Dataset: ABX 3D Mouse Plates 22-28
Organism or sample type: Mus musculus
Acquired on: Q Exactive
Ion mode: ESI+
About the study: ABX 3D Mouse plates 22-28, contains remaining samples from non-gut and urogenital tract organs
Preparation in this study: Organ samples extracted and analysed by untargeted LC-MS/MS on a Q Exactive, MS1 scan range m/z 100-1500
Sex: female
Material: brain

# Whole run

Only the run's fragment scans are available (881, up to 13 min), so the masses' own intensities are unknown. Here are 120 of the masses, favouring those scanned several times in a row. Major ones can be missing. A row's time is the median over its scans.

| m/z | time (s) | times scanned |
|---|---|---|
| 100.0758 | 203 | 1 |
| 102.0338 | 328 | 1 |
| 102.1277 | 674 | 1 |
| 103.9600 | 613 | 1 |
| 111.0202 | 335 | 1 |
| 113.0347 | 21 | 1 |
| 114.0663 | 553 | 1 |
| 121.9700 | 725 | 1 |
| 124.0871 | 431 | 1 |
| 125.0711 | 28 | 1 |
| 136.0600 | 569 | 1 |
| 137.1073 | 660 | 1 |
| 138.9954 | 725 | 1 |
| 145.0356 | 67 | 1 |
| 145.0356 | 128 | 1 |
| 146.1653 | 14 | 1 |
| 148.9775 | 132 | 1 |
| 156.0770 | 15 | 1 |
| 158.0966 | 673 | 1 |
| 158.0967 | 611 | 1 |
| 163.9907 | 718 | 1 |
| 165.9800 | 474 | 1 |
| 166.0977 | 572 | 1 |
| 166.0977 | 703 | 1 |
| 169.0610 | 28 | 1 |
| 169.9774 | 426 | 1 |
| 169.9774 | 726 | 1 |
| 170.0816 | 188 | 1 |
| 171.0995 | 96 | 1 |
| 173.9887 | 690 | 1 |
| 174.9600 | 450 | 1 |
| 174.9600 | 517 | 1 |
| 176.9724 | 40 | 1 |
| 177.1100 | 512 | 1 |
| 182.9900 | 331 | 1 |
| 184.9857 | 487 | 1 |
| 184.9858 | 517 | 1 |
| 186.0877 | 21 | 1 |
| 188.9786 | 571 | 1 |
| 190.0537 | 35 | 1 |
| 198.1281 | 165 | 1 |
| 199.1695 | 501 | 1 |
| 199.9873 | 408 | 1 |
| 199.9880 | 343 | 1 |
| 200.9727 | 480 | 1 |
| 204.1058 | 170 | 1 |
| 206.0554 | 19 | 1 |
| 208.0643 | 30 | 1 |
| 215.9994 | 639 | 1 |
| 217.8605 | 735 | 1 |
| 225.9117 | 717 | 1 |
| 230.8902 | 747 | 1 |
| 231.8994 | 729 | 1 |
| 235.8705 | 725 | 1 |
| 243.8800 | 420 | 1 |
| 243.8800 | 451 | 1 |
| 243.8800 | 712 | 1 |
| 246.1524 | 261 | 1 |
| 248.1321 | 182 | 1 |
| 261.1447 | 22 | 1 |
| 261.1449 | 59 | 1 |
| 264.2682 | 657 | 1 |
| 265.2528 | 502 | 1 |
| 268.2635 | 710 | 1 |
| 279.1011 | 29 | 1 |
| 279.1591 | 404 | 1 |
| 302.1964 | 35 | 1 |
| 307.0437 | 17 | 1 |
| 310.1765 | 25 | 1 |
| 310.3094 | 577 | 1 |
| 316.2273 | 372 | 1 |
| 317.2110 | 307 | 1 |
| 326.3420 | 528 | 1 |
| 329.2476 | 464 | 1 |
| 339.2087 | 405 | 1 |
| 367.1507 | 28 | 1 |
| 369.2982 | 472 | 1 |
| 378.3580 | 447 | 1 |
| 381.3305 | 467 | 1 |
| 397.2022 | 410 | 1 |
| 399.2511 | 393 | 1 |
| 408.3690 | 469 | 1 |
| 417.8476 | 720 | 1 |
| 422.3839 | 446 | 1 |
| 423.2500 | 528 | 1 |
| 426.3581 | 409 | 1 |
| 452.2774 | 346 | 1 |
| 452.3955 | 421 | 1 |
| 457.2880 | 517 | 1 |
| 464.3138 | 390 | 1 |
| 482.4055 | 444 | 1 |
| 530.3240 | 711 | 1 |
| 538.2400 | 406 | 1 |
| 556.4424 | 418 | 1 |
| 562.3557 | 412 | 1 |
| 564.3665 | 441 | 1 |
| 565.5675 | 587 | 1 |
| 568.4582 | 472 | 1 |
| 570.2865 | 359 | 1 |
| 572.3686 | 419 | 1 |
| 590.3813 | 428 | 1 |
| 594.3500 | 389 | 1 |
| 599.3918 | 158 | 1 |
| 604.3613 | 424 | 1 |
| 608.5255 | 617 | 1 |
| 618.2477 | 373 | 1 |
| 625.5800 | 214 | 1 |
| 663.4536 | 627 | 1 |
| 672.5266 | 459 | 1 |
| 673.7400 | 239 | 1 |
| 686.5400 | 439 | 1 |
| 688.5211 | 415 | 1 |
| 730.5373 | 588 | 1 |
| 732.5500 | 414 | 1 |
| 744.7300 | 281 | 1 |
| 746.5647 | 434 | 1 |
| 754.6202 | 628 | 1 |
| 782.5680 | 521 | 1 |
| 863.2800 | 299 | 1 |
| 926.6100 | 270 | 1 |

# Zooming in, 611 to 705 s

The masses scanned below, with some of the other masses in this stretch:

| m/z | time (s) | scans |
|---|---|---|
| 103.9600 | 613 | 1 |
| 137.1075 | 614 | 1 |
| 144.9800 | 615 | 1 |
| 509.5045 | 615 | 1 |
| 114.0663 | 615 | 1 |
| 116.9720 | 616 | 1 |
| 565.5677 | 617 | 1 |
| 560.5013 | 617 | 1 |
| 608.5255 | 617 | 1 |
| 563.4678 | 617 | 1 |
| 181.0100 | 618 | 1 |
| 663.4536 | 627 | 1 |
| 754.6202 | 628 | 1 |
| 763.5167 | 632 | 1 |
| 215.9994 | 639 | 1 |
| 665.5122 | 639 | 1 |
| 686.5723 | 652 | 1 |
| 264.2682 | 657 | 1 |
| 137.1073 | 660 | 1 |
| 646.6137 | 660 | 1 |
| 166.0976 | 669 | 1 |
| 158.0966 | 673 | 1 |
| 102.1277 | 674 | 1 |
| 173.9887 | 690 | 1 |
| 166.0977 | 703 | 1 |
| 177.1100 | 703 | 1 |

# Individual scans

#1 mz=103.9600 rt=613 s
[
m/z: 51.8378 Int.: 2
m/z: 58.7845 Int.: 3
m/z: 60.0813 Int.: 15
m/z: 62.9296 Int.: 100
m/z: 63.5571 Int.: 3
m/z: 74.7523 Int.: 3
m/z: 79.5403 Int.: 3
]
Reads as inorganic or metal-containing ion. A better scan would help confirm this.

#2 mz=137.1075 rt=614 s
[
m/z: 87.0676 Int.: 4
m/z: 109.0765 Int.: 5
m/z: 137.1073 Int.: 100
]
Neutral losses: C2H4 to 109.0765. Ion C8H13N2+, likely [M+H]+ of C8H12N2; structure open. A better scan would help confirm this.
Candidates for C8H12N2 [M+H]+, with the chance of each:
0.17 2-cyclobutyl-1-methylimidazole, Cn1ccnc1C1CCC1
0.10 2-Methyl-5-propylpyrazine, CCCc1cnc(C)cn1
0.03 5-cyclobutyl-1-methylpyrazole, Cn1nccc1C1CCC1
0.70 not listed

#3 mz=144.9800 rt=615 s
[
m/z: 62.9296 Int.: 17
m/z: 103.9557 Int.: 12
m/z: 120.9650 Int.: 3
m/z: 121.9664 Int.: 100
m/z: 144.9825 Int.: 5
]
Reads as inorganic or metal-containing ion. A better scan would help confirm this.

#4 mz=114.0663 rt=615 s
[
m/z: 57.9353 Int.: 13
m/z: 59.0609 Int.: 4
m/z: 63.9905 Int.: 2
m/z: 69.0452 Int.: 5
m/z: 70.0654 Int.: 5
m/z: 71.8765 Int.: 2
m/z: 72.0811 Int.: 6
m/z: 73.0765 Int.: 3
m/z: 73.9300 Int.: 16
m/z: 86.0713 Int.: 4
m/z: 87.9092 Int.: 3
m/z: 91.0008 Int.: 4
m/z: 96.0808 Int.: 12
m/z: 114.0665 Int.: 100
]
Neutral losses: CO to 86.0713, CH3NO to 69.0452. Assigned product ions: 86.0713 C3H8N3+, 69.0452 C3H5N2+, 59.0609 C2H7N2+. Ion C4H8N3O+, likely [M+H]+ of C4H7N3O; structure open.

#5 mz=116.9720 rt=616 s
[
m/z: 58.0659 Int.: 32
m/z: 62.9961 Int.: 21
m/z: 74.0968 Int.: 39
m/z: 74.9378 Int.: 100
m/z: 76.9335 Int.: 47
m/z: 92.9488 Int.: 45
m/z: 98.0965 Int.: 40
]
Reads as inorganic or metal-containing ion. A better scan would help confirm this.

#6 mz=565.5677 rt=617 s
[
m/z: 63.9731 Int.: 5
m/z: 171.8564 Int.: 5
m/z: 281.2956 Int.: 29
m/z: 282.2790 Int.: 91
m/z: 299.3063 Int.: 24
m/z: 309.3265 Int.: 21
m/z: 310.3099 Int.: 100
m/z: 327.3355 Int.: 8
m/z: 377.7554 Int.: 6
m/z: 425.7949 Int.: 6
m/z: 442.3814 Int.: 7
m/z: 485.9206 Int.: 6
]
Peaks explained: 310.3099 C20H40NO+, 282.2790 C18H36NO+. [M+H]+ of C36H72N2O2; probably N-[2-(hexadecanoylamino)ethyl]octadecanamide, CCCCCCCCCCCCCCCCCC(=O)NCCNC(=O)CCCCCCCCCCCCCCC or a near isomer. Likely class: Fatty Acyls.

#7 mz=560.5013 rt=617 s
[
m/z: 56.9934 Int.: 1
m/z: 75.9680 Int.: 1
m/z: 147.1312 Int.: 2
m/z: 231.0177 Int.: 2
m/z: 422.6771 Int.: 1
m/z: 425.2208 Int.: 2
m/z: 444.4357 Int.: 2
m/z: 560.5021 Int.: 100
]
The ion is C34H67NNaO3+. This ion alone may not settle the call.

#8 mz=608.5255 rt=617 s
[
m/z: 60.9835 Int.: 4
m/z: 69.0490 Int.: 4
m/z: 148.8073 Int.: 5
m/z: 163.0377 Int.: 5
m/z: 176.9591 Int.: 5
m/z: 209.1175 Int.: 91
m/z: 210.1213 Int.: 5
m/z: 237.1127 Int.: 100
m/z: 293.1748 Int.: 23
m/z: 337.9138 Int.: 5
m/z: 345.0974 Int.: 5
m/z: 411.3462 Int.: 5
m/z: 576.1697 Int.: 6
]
Assigned ions: 411.3462 C25H47O4+, 293.1748 C17H25O4+, 237.1127 C13H17O4+, 209.1175 C12H17O3+. Tentative composition C37H70NO5+.

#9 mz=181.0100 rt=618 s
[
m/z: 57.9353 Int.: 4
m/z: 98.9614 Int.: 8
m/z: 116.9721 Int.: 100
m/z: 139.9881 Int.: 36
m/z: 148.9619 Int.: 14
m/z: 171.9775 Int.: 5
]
Reads as inorganic or metal-containing ion.

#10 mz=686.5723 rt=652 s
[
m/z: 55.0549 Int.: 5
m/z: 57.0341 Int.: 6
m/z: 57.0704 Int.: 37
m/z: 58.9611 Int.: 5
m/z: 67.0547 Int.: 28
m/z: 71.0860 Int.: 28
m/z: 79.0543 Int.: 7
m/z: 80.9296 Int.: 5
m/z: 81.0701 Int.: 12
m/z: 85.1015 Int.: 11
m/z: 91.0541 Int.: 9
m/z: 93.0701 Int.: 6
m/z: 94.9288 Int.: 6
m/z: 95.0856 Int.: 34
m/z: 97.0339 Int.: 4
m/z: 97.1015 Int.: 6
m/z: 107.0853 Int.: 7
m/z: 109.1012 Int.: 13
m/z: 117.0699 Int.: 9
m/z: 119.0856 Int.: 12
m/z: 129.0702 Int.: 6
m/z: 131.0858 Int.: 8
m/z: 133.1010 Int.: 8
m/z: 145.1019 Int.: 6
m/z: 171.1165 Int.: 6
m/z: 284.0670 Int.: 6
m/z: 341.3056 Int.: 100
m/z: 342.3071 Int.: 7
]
Peaks explained: 341.3056 C21H41O3+, 95.0856 C7H11+, 71.0860 C5H11+, 57.0704 C4H9+. Tentative composition C43H76NO5+.

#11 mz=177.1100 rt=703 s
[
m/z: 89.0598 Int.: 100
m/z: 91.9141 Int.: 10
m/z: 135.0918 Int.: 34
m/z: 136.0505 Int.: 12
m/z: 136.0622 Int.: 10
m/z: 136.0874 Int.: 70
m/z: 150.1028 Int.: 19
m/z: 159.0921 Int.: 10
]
The ion at 89.0598 would be the monomer if this is a proton-bound dimer.

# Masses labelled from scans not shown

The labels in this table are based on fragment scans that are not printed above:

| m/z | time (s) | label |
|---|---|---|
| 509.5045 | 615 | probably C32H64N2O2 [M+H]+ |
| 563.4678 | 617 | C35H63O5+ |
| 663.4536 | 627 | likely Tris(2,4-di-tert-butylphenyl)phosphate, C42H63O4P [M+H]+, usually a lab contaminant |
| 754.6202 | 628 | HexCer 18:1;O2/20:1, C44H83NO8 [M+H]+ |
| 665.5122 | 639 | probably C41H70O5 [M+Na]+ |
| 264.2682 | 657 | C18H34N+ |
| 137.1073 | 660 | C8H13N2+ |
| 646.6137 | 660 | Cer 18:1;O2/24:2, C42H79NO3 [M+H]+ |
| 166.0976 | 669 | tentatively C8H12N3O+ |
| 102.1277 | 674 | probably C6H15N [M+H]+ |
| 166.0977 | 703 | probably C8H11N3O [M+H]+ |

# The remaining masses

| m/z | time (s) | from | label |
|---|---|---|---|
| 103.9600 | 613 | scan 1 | probably an inorganic or metal-containing ion |
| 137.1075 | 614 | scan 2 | probably C8H12N2 [M+H]+ |
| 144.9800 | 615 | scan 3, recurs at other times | probably an inorganic or metal-containing ion (perhaps background, or a peak's tail) |
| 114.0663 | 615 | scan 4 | probably C4H7N3O [M+H]+ |
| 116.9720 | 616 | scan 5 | probably an inorganic or metal-containing ion |
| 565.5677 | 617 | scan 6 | likely N-[2-(hexadecanoylamino)ethyl]octadecanamide or an isomer, C36H72N2O2 [M+H]+, usually a lab contaminant |
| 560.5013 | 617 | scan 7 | probably C34H67NNaO3+ |
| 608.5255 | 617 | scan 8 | tentatively C37H70NO5+ |
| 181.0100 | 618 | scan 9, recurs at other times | probably an inorganic or metal-containing ion (perhaps background, or a peak's tail) |
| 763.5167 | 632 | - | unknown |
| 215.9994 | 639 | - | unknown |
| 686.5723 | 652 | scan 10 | tentatively C43H76NO5+ |
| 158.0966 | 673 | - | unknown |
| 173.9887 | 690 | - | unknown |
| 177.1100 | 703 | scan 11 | unknown |